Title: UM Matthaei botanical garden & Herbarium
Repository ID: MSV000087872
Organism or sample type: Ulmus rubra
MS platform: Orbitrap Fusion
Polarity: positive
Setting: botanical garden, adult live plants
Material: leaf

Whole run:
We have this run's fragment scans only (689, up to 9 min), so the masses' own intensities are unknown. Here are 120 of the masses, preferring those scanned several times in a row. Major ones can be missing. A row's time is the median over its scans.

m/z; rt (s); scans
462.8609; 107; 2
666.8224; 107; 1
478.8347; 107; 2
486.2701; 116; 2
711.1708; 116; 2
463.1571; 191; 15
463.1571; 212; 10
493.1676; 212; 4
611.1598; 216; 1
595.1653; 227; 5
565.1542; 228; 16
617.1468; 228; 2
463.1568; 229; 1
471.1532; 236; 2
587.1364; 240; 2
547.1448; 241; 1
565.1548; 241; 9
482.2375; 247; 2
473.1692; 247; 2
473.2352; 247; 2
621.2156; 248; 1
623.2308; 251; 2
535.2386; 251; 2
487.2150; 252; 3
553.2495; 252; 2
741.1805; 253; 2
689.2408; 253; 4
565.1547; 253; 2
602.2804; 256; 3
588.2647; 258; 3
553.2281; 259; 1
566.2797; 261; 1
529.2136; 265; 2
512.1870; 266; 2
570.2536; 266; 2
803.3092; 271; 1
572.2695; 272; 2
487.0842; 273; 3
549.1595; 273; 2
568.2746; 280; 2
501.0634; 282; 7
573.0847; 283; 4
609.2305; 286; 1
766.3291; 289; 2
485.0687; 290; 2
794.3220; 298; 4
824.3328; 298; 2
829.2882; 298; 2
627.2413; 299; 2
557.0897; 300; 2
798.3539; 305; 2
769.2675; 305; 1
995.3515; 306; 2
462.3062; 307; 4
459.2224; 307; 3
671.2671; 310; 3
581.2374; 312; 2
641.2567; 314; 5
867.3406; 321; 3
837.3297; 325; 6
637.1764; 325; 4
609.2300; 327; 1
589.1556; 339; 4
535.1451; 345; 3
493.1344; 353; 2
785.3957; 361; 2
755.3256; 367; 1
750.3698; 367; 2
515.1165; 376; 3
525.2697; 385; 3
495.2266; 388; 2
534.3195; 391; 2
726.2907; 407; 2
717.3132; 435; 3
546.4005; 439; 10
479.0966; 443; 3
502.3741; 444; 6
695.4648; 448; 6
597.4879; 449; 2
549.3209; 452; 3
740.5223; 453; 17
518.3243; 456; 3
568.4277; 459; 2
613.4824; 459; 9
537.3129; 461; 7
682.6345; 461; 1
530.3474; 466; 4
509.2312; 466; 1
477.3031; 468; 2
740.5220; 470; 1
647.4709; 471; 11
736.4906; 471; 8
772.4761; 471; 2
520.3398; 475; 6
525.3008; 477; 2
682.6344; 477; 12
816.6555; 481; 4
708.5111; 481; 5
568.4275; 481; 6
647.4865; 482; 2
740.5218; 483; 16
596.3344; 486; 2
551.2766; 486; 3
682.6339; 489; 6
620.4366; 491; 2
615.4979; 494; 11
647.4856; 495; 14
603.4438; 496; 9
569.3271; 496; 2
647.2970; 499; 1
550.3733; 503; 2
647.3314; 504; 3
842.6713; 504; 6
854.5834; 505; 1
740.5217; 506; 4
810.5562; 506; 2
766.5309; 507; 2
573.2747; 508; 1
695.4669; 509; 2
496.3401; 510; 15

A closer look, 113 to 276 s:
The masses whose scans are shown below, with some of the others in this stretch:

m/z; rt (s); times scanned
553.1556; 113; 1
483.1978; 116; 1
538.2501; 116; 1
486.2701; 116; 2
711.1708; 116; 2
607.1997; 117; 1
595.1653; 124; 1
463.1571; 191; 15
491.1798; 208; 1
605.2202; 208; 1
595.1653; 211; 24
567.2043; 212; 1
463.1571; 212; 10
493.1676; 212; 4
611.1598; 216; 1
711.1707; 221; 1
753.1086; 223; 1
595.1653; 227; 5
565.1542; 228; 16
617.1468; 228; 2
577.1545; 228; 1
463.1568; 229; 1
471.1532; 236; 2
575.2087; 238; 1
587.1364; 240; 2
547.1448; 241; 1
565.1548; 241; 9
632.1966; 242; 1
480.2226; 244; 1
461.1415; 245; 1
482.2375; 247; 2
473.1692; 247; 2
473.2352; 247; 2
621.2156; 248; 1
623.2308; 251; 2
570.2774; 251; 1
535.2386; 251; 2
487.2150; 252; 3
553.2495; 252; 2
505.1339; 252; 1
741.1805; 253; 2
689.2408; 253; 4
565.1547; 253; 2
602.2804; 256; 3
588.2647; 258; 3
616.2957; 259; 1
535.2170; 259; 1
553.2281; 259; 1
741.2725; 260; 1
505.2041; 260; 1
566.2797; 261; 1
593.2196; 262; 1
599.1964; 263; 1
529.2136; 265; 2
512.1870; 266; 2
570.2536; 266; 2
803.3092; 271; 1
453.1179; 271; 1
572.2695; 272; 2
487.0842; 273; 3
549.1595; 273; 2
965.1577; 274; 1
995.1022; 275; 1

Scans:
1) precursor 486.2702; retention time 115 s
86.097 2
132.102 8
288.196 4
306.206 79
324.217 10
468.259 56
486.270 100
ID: Tentative composition C24H40NO9+.
Assigned peaks:
- 486.270 C24H40NO9+ precursor
- 468.259 C24H38NO8+ (H2O lost)
- 306.206 C18H28NO3+
- 288.196 C18H26NO2+
- 132.102 C6H14NO2+

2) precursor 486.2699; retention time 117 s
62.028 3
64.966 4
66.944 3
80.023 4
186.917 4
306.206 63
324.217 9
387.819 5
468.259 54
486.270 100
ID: Tentative composition C24H40NO9+.
Assigned peaks:
- 486.270 C24H40NO9+ precursor
- 468.259 C24H38NO8+ (H2O lost)
- 324.217 C18H30NO4+
- 306.206 C18H28NO3+

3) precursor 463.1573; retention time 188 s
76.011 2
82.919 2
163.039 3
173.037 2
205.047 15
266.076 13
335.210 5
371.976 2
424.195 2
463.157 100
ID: Likely formula C21H28O10 ([M+Na]+, ion C21H28NaO10+).
Assigned peaks:
- 463.157 C21H28NaO10+ precursor
- 266.076 C11H15NaO6+•
- 205.047 C9H10NaO4+
- 163.039 C9H7O3+
Ranked candidates for C21H28O10 [M+Na]+:
- 0.48 COc1cc(C(O)C(CO)Oc2c(OC)cc(C(O)C(O)CO)cc2OC)ccc1O
- 0.03 COc1cc(C(O)C(CO)Oc2c(OC)cc(C(O)CO)cc2OC)cc(OC)c1O (in silico)
- 0.49 something else

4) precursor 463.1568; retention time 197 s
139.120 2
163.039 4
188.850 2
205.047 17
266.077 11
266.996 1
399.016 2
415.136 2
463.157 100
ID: Likely formula C21H28O10 ([M+Na]+, ion C21H28NaO10+).
Assigned peaks:
- 463.157 C21H28NaO10+ precursor
- 415.136 C20H24NaO8+ (CH4O2 lost)
- 266.077 C11H15NaO6+•
- 205.047 C9H10NaO4+
- 163.039 C9H7O3+
Ranked candidates for C21H28O10 [M+Na]+:
- 0.48 COc1cc(C(O)C(CO)Oc2c(OC)cc(C(O)C(O)CO)cc2OC)ccc1O
- 0.52 something else

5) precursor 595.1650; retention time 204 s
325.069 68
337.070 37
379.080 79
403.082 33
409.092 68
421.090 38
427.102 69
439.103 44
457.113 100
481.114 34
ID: C27H30O15, seen as [M+H]+. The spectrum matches Vicenin 2, O=c1cc(-c2ccc(O)cc2)oc2c(C3OC(CO)C(O)C(O)C3O)c(O)c(C3OC(CO)C(O)C(O)C3O)c(O)c12 (MSI level 2). The isomer 5,7-dihydroxy-3-(4-hydroxyphenyl)-6,8-bis[3,4,5-trihydroxy-6-(hydroxymethyl)oxan-2-yl]chromen-4-one (O=c1c(-c2ccc(O)cc2)coc2c(C3OC(CO)C(O)C(O)C3O)c(O)c(C3OC(CO)C(O)C(O)C3O)c(O)c12) fits about as well.
Assigned peaks:
- 481.114 C25H21O10+
- 457.113 C23H21O10+
- 427.102 C22H19O9+
- 337.070 C19H13O6+

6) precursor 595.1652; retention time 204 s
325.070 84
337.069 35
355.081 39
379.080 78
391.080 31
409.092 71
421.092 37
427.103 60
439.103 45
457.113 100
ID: Level 2: Vicenin 2 | C27H30O15 | [M+H]+ | O=c1cc(-c2ccc(O)cc2)oc2c(C3OC(CO)C(O)C(O)C3O)c(O)c(C3OC(CO)C(O)C(O)C3O)c(O)c12 Could also be 5,7-dihydroxy-3-(4-hydroxyphenyl)-6,8-bis[3,4,5-trihydroxy-6-(hydroxymethyl)oxan-2-yl]chromen-4-one (O=c1c(-c2ccc(O)cc2)coc2c(C3OC(CO)C(O)C(O)C3O)c(O)c(C3OC(CO)C(O)C(O)C3O)c(O)c12).
Assigned peaks:
- 457.113 C23H21O10+
- 427.103 C22H19O9+
- 355.081 C19H15O7+
- 325.070 C18H13O6+

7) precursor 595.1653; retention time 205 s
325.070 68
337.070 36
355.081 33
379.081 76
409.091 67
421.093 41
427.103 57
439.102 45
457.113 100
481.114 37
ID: Vicenin 2, C27H30O15, [M+H]+, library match (level 2). SMILES O=c1cc(-c2ccc(O)cc2)oc2c(C3OC(CO)C(O)C(O)C3O)c(O)c(C3OC(CO)C(O)C(O)C3O)c(O)c12 The isomer 5,7-dihydroxy-3-(4-hydroxyphenyl)-6,8-bis[3,4,5-trihydroxy-6-(hydroxymethyl)oxan-2-yl]chromen-4-one (O=c1c(-c2ccc(O)cc2)coc2c(C3OC(CO)C(O)C(O)C3O)c(O)c(C3OC(CO)C(O)C(O)C3O)c(O)c12) fits about as well.
Assigned peaks:
- 481.114 C25H21O10+
- 457.113 C23H21O10+
- 427.103 C22H19O9+
- 355.081 C19H15O7+
- 325.070 C18H13O6+

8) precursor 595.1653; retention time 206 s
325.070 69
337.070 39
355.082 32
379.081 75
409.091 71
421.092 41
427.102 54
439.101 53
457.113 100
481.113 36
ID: C27H30O15, seen as [M+H]+. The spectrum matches Vicenin 2, O=c1cc(-c2ccc(O)cc2)oc2c(C3OC(CO)C(O)C(O)C3O)c(O)c(C3OC(CO)C(O)C(O)C3O)c(O)c12 (MSI level 2).
Assigned peaks:
- 481.113 C25H21O10+
- 457.113 C23H21O10+
- 427.102 C22H19O9+
- 355.082 C19H15O7+

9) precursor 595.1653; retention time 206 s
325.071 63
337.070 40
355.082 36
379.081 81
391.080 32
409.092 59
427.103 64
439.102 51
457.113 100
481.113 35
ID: [M+H]+, C27H30O15, O=c1cc(-c2ccc(O)cc2)oc2c(C3OC(CO)C(O)C(O)C3O)c(O)c(C3OC(CO)C(O)C(O)C3O)c(O)c12, Vicenin 2 [level 2] Ambiguous: 5,7-dihydroxy-3-(4-hydroxyphenyl)-6,8-bis[3,4,5-trihydroxy-6-(hydroxymethyl)oxan-2-yl]chromen-4-one (O=c1c(-c2ccc(O)cc2)coc2c(C3OC(CO)C(O)C(O)C3O)c(O)c(C3OC(CO)C(O)C(O)C3O)c(O)c12) fits too.
Assigned peaks:
- 481.113 C25H21O10+
- 457.113 C23H21O10+
- 427.103 C22H19O9+
- 355.082 C19H15O7+
- 325.071 C18H13O6+

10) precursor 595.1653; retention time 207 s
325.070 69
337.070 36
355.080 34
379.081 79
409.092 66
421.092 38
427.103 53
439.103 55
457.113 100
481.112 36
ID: Level 2: Vicenin 2 | C27H30O15 | [M+H]+ | O=c1cc(-c2ccc(O)cc2)oc2c(C3OC(CO)C(O)C(O)C3O)c(O)c(C3OC(CO)C(O)C(O)C3O)c(O)c12.
Assigned peaks:
- 457.113 C23H21O10+
- 427.103 C22H19O9+

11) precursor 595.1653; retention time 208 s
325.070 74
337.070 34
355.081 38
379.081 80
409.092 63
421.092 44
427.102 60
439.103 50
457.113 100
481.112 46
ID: Putatively Vicenin 2 (C27H30O15, [M+H]+): O=c1cc(-c2ccc(O)cc2)oc2c(C3OC(CO)C(O)C(O)C3O)c(O)c(C3OC(CO)C(O)C(O)C3O)c(O)c12.
Assigned peaks:
- 457.113 C23H21O10+
- 427.102 C22H19O9+
- 355.081 C19H15O7+

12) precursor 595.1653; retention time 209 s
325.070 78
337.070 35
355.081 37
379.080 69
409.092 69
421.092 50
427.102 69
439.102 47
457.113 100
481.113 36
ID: Vicenin 2, C27H30O15, [M+H]+, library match (level 2). SMILES O=c1cc(-c2ccc(O)cc2)oc2c(C3OC(CO)C(O)C(O)C3O)c(O)c(C3OC(CO)C(O)C(O)C3O)c(O)c12 No standard was run, so an isomer is possible.
Assigned peaks:
- 481.113 C25H21O10+
- 457.113 C23H21O10+
- 427.102 C22H19O9+
- 355.081 C19H15O7+

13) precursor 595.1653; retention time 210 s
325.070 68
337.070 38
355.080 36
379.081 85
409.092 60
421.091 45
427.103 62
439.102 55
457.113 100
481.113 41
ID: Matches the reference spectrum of Vicenin 2. Formula C27H30O15, ion [M+H]+, structure O=c1cc(-c2ccc(O)cc2)oc2c(C3OC(CO)C(O)C(O)C3O)c(O)c(C3OC(CO)C(O)C(O)C3O)c(O)c12.
Assigned peaks:
- 481.113 C25H21O10+
- 457.113 C23H21O10+
- 427.103 C22H19O9+

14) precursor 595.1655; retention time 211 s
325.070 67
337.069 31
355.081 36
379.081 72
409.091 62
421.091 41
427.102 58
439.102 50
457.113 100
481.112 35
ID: Putatively Vicenin 2 (C27H30O15, [M+H]+): O=c1cc(-c2ccc(O)cc2)oc2c(C3OC(CO)C(O)C(O)C3O)c(O)c(C3OC(CO)C(O)C(O)C3O)c(O)c12.
Assigned peaks:
- 457.113 C23H21O10+
- 427.102 C22H19O9+
- 355.081 C19H15O7+

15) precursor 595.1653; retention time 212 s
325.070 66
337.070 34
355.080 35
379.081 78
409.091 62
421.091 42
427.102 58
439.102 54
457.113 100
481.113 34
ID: Putatively Vicenin 2 (C27H30O15, [M+H]+): O=c1cc(-c2ccc(O)cc2)oc2c(C3OC(CO)C(O)C(O)C3O)c(O)c(C3OC(CO)C(O)C(O)C3O)c(O)c12.
Assigned peaks:
- 481.113 C25H21O10+
- 457.113 C23H21O10+
- 427.102 C22H19O9+

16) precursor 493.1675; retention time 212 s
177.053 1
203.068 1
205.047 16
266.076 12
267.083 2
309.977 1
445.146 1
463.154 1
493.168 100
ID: Likely formula C22H30O11 ([M+Na]+, ion C22H30NaO11+).
Assigned peaks:
- 493.168 C22H30NaO11+ precursor
- 266.076 C11H15NaO6+•
- 205.047 C9H10NaO4+
- 203.068 C10H12NaO3+
- 177.053 C8H10NaO3+
Ranked candidates for C22H30O11 [M+Na]+:
- 0.18 COc1cc(C(O)C(CO)Oc2c(OC)cc(C(O)C(O)CO)cc2OC)cc(OC)c1O (in silico)
- 0.82 something else

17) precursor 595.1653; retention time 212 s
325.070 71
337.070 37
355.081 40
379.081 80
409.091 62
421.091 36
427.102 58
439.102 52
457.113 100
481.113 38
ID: Vicenin 2, C27H30O15, [M+H]+, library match (level 2). SMILES O=c1cc(-c2ccc(O)cc2)oc2c(C3OC(CO)C(O)C(O)C3O)c(O)c(C3OC(CO)C(O)C(O)C3O)c(O)c12 Isomers are not excluded.
Assigned peaks:
- 481.113 C25H21O10+
- 457.113 C23H21O10+
- 427.102 C22H19O9+

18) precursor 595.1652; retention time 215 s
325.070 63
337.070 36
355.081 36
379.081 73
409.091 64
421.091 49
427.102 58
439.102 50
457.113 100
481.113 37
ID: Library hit: Vicenin 2; C27H30O15; [M+H]+; O=c1cc(-c2ccc(O)cc2)oc2c(C3OC(CO)C(O)C(O)C3O)c(O)c(C3OC(CO)C(O)C(O)C3O)c(O)c12.
Assigned peaks:
- 481.113 C25H21O10+
- 457.113 C23H21O10+
- 427.102 C22H19O9+
- 355.081 C19H15O7+

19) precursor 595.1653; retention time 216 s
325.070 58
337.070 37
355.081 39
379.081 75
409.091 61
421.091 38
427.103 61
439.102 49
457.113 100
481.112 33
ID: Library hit: Vicenin 2; C27H30O15; [M+H]+; O=c1cc(-c2ccc(O)cc2)oc2c(C3OC(CO)C(O)C(O)C3O)c(O)c(C3OC(CO)C(O)C(O)C3O)c(O)c12.
Assigned peaks:
- 457.113 C23H21O10+
- 427.103 C22H19O9+
- 355.081 C19H15O7+
- 337.070 C19H13O6+

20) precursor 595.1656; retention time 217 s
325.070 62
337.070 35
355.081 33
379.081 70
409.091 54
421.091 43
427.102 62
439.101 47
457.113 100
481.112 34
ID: Vicenin 2, C27H30O15, [M+H]+, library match (level 2). SMILES O=c1cc(-c2ccc(O)cc2)oc2c(C3OC(CO)C(O)C(O)C3O)c(O)c(C3OC(CO)C(O)C(O)C3O)c(O)c12 Isomers are not excluded.
Assigned peaks:
- 457.113 C23H21O10+
- 427.102 C22H19O9+
- 325.070 C18H13O6+

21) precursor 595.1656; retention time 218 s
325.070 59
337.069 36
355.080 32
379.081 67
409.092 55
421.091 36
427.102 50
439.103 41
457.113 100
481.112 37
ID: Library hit: Vicenin 2; C27H30O15; [M+H]+; O=c1cc(-c2ccc(O)cc2)oc2c(C3OC(CO)C(O)C(O)C3O)c(O)c(C3OC(CO)C(O)C(O)C3O)c(O)c12.
Assigned peaks:
- 457.113 C23H21O10+
- 427.102 C22H19O9+

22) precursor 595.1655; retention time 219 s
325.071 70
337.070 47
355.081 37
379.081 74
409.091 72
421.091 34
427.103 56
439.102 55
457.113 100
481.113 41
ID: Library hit: Vicenin 2; C27H30O15; [M+H]+; c1(O)c(C2OC(CO)C(O)C(O)C2O)c(O)c2c(=O)cc(-c3ccc(O)cc3)oc2c1C1OC(CO)C(O)C(O)C1O. The isomer 5,7-dihydroxy-3-(4-hydroxyphenyl)-6,8-bis[3,4,5-trihydroxy-6-(hydroxymethyl)oxan-2-yl]chromen-4-one (O=c1c(-c2ccc(O)cc2)coc2c(C3OC(CO)C(O)C(O)C3O)c(O)c(C3OC(CO)C(O)C(O)C3O)c(O)c12) fits about as well.
Assigned peaks:
- 481.113 C25H21O10+
- 457.113 C23H21O10+
- 427.103 C22H19O9+
- 355.081 C19H15O7+
- 325.071 C18H13O6+

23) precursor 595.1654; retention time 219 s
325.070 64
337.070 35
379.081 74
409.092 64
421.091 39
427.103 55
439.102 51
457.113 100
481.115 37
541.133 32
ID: C27H30O15, seen as [M+H]+. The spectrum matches Vicenin 2, O=c1cc(-c2ccc(O)cc2)oc2c(C3OC(CO)C(O)C(O)C3O)c(O)c(C3OC(CO)C(O)C(O)C3O)c(O)c12 (MSI level 2).
Assigned peaks:
- 481.115 C25H21O10+
- 457.113 C23H21O10+
- 427.103 C22H19O9+

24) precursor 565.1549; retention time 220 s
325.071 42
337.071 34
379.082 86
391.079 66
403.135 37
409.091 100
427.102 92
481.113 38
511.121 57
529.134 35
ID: [M+H]+, C26H28O14, O=c1cc(-c2ccc(O)cc2)oc2c(C3OC(CO)C(O)C(O)C3O)c(O)c(C3OCC(O)C(O)C3O)c(O)c12, Isoschaftoside [level 2] Could also be Schaftoside (O=c1cc(-c2ccc(O)cc2)oc2c(C3OCC(O)C(O)C3O)c(O)c(C3OC(CO)C(O)C(O)C3O)c(O)c12).
Assigned peaks:
- 529.134 C26H25O12+ (2 H2O lost)
- 481.113 C25H21O10+
- 427.102 C22H19O9+
- 337.071 C19H13O6+
- 325.071 C18H13O6+

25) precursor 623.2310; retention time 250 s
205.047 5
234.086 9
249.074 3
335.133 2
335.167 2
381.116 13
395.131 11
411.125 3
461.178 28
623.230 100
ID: Likely formula C28H40O14 ([M+Na]+, ion C28H40NaO14+).
Assigned peaks:
- 623.230 C28H40NaO14+ precursor
- 461.178 C22H30NaO9+
- 395.131 C17H24NaO9+
- 381.116 C16H22NaO9+
- 335.133 C12H24NaO9+
- 249.074 C11H14NaO5+
- 234.086 C11H15NaO4+•
- 205.047 C9H10NaO4+
Ranked candidates for C28H40O14 [M+Na]+:
- 0.16 COc1cc(CCCO)cc(OC)c1OC(CO)C(O)c1cc(OC)c(OC2OC(CO)C(O)C(O)C2O)c(OC)c1 (in silico)
- 0.84 something else

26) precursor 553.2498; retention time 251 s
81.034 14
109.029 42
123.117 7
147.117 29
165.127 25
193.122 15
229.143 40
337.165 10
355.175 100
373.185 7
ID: Likely formula C24H40O14 ([M+H]+, ion C24H41O14+). Likely class: Saccharolipids.
Assigned peaks:
- 229.143 C12H21O4+
- 193.122 C12H17O2+
- 165.127 C11H17O+
- 147.117 C11H15+
- 123.117 C9H15+
- 109.029 C6H5O2+
- 81.034 C5H5O+

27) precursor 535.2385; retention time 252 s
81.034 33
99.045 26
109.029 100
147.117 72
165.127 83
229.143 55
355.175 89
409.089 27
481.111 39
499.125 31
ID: The ion is C24H39O13+.
Assigned peaks:
- 229.143 C12H21O4+
- 165.127 C11H17O+
- 147.117 C11H15+
- 109.029 C6H5O2+
- 99.045 C5H7O2+
- 81.034 C5H5O+

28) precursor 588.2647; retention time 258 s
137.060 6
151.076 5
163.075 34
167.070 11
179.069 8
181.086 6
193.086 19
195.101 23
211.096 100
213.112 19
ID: Tentatively COc1cc(C(O)C(CO)Oc2c(OC)cc(CCCO)cc2OC)ccc1OC1OC(CO)C(O)C(O)C1O or a related isomer (C27H38O13, [M+NH4]+). Likely class: Lignan glycosides.
Assigned peaks:
- 213.112 C11H17O4+
- 211.096 C11H15O4+
- 195.101 C11H15O3+
- 193.086 C11H13O3+
- 181.086 C10H13O3+
- 167.070 C9H11O3+
- 163.075 C10H11O2+
- 151.076 C9H11O2+
- 137.060 C8H9O2+

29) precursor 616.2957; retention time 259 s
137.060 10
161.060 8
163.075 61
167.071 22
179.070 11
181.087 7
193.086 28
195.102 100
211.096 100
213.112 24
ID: Likely formula C29H42O13 ([M+NH4]+, ion C29H46NO13+).
Assigned peaks:
- 213.112 C11H17O4+
- 211.096 C11H15O4+
- 195.102 C11H15O3+
- 193.086 C11H13O3+
- 181.087 C10H13O3+
- 179.070 C10H11O3+
- 167.071 C9H11O3+
- 163.075 C10H11O2+
- 161.060 C10H9O2+
- 137.060 C8H9O2+

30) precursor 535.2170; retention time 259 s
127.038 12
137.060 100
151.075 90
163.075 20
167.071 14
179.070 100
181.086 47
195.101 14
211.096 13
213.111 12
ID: The ion is C27H35O11+.
Assigned peaks:
- 195.101 C11H15O3+
- 181.086 C10H13O3+
- 179.070 C10H11O3+
- 167.071 C9H11O3+
- 163.075 C10H11O2+
- 151.075 C9H11O2+
- 137.060 C8H9O2+
- 127.038 C6H7O3+

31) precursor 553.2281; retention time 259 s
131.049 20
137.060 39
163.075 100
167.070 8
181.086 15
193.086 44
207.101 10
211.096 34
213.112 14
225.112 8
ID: Elutes with scan 28, and together they fit one molecule, C27H38O13, as [M+NH4]+ there and [M+H-H2O]+ here. The ion is then C27H37O12+.
Assigned peaks:
- 225.112 C12H17O4+
- 213.112 C11H17O4+
- 207.101 C12H15O3+
- 193.086 C11H13O3+
- 181.086 C10H13O3+
- 167.070 C9H11O3+
- 163.075 C10H11O2+
- 137.060 C8H9O2+
- 131.049 C9H7O+

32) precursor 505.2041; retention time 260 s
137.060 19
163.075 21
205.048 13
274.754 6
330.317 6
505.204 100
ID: Tentative composition C24H34NaO10+.
Assigned peaks:
- 505.204 C24H34NaO10+ precursor
- 205.048 C9H10NaO4+
- 163.075 C10H11O2+
- 137.060 C8H9O2+
Ranked candidates for C24H34O10 [M+Na]+:
- 0.07 COc1cc(CCC(CC(O)C(CO)Cc2cc(OC)c(O)c(OCO)c2)OCO)ccc1O
- 0.06 COc1cc(CCC(CC(O)C(CO)Cc2cc(OC)c(O)c(OC)c2O)OCO)ccc1O (in silico)
- 0.87 something else

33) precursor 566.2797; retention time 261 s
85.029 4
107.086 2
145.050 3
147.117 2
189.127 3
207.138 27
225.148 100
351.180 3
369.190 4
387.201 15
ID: Likely formula C25H40O13 ([M+NH4]+, ion C25H44NO13+).
Assigned peaks:
- 387.201 C19H31O8+
- 369.190 C19H29O7+
- 225.148 C13H21O3+
- 207.138 C13H19O2+

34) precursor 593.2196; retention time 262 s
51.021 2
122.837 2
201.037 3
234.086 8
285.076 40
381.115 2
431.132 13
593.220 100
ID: Elutes with scan 28, and together they fit one molecule, C27H38O13, as [M+NH4]+ there and [M+Na]+ here. That would make the ion C27H38NaO13+.
Assigned peaks:
- 593.220 C27H38NaO13+ precursor
- 431.132 C20H24NaO9+
- 285.076 C16H13O5+
- 234.086 C11H15NaO4+•
- 201.037 C6H10NaO6+

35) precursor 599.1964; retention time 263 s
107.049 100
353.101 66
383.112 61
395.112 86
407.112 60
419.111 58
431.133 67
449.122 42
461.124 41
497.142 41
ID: Likely Phloretin + C-Hex, C-Hex, O=C(CCc1ccc(O)cc1)c1c(O)c(C2OC(CO)C(O)C(O)C2O)c(O)c(C2OC(CO)C(O)C(O)C2O)c1O (C27H34O15, [M+H]+).

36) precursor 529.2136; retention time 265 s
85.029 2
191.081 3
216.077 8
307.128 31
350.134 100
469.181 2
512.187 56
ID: Likely formula C22H29N3O11 ([M+NH4]+, ion C22H33N4O11+).
Assigned peaks:
- 512.187 C22H30N3O11+ (NH3 lost)
- 350.134 C13H22N2O9+•
- 216.077 C11H10N3O2+

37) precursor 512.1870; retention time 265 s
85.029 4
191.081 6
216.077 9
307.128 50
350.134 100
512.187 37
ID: Appears at about the same time as scan 36, and together they fit one molecule, C22H29N3O11, as [M+NH4]+ there and [M+H]+ here. So this ion is probably C22H30N3O11+.
Assigned peaks:
- 512.187 C22H30N3O11+ precursor
- 350.134 C13H22N2O9+•
- 216.077 C11H10N3O2+
- 191.081 C10H11N2O2+

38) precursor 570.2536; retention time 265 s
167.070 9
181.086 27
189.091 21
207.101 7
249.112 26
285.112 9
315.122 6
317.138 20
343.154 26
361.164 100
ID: The ion is C27H40NO12+.

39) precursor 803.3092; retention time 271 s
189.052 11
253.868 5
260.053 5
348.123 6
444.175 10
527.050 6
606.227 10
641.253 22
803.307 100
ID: Likely formula C38H52O17 ([M+Na]+, ion C38H52NaO17+).

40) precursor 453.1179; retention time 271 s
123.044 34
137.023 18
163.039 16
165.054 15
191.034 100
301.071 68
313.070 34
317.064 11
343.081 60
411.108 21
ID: Tentatively Cinchonain-Ib, O=C1CC(c2ccc(O)c(O)c2)c2c(cc(O)c3c2OC(c2ccc(O)c(O)c2)C(O)C3)O1 or a related isomer (C24H20O9, [M+H]+). Likely class: Flavonoids.
Assigned peaks:
- 411.108 C22H19O8+ (C2H2O lost)
- 313.070 C17H13O6+
- 301.071 C16H13O6+
- 191.034 C10H7O4+
- 165.054 C9H9O3+
- 163.039 C9H7O3+
- 137.023 C7H5O3+
- 123.044 C7H7O2+
Ranked candidates for C24H20O9 [M+H]+:
- 0.45 Cinchonain-Ib, O=C1CC(c2ccc(O)c(O)c2)c2c(cc(O)c3c2OC(c2ccc(O)c(O)c2)C(O)C3)O1
- 0.05 cinchonain Id, O=C1CC(c2ccc(O)c(O)c2)c2c(O)cc3c(c2O1)CC(O)C(c1ccc(O)c(O)c1)O3
- 0.04 O=C1CC(c2ccc(O)c(O)c2)c2c(cc3c(c2O)CC(O)C(c2ccc(O)c(O)c2)O3)O1
- 0.46 something else

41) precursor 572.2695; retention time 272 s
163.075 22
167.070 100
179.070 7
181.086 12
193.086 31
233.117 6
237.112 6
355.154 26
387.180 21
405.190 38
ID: Tentatively Ssioriside, COc1cc(CC(CO)C(COC2OCC(O)C(O)C2O)Cc2cc(OC)c(O)c(OC)c2)cc(OC)c1O or a related isomer (C27H38O12, [M+NH4]+).
Assigned peaks:
- 233.117 C14H17O3+
- 193.086 C11H13O3+
- 181.086 C10H13O3+
- 179.070 C10H11O3+
- 167.070 C9H11O3+
- 163.075 C10H11O2+

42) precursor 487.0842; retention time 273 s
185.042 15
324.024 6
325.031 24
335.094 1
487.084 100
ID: Tentatively Hyperoside, O=c1c(OC2OC(CO)C(O)C(O)C2O)c(-c2ccc(O)c(O)c2)oc2cc(O)cc(O)c12 or a related isomer (C21H20O12, [M+Na]+).

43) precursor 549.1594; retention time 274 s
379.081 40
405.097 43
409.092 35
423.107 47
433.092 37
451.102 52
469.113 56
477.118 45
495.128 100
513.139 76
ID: Likely formula C26H28O13 ([M+H]+, ion C26H29O13+).
Assigned peaks:
- 513.139 C26H25O11+ (2 H2O lost)
- 477.118 C26H21O9+
- 469.113 C24H21O10+
- 451.102 C24H19O9+
- 433.092 C24H17O8+
- 405.097 C23H17O7+
Ranked candidates for C26H28O13 [M+H]+:
- 0.08 CC1OC(c2c(O)c(C3OCC(O)C(O)C3O)c3oc(-c4ccc(O)cc4)cc(=O)c3c2O)C(O)C(O)C1O (in silico)
- 0.04 CC1OC(c2c(O)c(C3OCC(O)C(O)C3O)c(O)c3c(=O)cc(-c4ccc(O)cc4)oc23)C(O)C(O)C1O (in silico)
- 0.88 something else

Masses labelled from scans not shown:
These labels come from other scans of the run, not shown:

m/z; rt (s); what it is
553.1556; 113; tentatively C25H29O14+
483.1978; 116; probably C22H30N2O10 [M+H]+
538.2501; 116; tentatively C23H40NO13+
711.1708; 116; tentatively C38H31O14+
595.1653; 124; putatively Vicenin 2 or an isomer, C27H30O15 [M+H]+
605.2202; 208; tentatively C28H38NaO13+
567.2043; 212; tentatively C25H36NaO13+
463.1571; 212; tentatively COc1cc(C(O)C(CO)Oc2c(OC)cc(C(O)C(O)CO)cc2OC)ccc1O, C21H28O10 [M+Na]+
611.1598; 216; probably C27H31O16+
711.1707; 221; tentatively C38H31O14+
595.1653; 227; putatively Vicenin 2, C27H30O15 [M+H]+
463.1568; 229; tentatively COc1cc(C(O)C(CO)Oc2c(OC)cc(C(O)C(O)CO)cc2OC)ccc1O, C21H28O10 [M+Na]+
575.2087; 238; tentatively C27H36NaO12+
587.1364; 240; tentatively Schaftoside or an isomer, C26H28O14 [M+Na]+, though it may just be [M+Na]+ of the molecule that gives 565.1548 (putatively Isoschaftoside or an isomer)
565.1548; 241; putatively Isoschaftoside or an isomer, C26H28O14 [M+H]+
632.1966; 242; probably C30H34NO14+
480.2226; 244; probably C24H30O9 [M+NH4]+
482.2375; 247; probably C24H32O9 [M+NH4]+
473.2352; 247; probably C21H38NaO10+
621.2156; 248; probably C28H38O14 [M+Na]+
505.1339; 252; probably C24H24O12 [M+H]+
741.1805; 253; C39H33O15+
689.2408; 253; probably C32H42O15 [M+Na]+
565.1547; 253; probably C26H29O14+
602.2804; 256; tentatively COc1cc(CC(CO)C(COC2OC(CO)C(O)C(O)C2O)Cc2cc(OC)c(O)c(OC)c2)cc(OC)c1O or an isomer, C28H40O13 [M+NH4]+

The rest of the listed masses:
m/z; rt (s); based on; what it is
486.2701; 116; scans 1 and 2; tentatively C24H40NO9+
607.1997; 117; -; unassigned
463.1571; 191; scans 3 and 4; probably C21H28O10 [M+Na]+
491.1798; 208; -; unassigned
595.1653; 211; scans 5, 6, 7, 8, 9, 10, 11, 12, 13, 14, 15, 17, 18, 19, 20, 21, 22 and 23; putatively Vicenin 2 or an isomer, C27H30O15 [M+H]+
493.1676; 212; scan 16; probably C22H30O11 [M+Na]+
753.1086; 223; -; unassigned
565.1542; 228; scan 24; putatively Isoschaftoside or an isomer, C26H28O14 [M+H]+
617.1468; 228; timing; probably [M+Na]+ of the molecule that gives 595.1653 (putatively Vicenin 2)
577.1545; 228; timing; probably [M+H-H2O]+ of the molecule that gives 595.1653 (putatively Vicenin 2)
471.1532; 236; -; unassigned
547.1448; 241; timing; probably [M+H-H2O]+ of the molecule that gives 565.1548 (putatively Isoschaftoside or an isomer)
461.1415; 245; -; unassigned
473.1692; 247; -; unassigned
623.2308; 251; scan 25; probably C28H40O14 [M+Na]+
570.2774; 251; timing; probably [M+NH4]+ of the molecule that gives 553.2495 (C24H40O14)
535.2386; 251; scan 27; C24H39O13+
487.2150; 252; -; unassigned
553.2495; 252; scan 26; probably C24H40O14 [M+H]+
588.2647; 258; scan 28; tentatively COc1cc(C(O)C(CO)Oc2c(OC)cc(CCCO)cc2OC)ccc1OC1OC(CO)C(O)C(O)C1O or an isomer, C27H38O13 [M+NH4]+
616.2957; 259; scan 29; probably C29H42O13 [M+NH4]+
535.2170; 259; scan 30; C27H35O11+
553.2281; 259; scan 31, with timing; probably [M+H-H2O]+ of the molecule that gives 588.2647 (C27H38O13)
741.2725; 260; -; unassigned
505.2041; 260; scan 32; tentatively C24H34NaO10+
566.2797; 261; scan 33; probably C25H40O13 [M+NH4]+
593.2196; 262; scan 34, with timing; probably [M+Na]+ of the molecule that gives 588.2647 (C27H38O13)
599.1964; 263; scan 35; likely Phloretin + C-Hex, C-Hex, C27H34O15 [M+H]+
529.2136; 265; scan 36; probably C22H29N3O11 [M+NH4]+
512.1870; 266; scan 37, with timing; probably [M+H]+ of the molecule that gives 529.2136 (C22H29N3O11)
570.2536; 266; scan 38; probably C27H40NO12+
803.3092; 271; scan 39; probably C38H52O17 [M+Na]+
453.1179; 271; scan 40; tentatively Cinchonain-Ib or an isomer, C24H20O9 [M+H]+
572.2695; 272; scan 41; tentatively Ssioriside or an isomer, C27H38O12 [M+NH4]+
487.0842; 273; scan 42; tentatively Hyperoside or an isomer, C21H20O12 [M+Na]+
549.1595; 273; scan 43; probably C26H28O13 [M+H]+
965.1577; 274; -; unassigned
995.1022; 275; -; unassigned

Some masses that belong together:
- At 227 s, 3 masses probably come from one molecule, putatively Vicenin 2 (C27H30O15): 595.1653 [M+H]+, 617.1468 [M+Na]+ and 577.1545 [M+H-H2O]+.
- At 241 s, 2 masses probably come from one molecule, putatively Isoschaftoside or an isomer (C26H28O14): 565.1548 [M+H]+ and 547.1448 [M+H-H2O]+.
- At 252 s, 2 masses probably come from one molecule, C24H40O14: 553.2495 [M+H]+ and 570.2774 [M+NH4]+.
- At 258 s, 3 masses probably come from one molecule, tentatively COc1cc(C(O)C(CO)Oc2c(OC)cc(CCCO)cc2OC)ccc1OC1OC(CO)C(O)C(O)C1O or an isomer (C27H38O13): 588.2647 [M+NH4]+, 593.2196 [M+Na]+ and 553.2281 [M+H-H2O]+.
- At 265 s, 2 masses probably come from one molecule, C22H29N3O11: 529.2136 [M+NH4]+ and 512.1870 [M+H]+.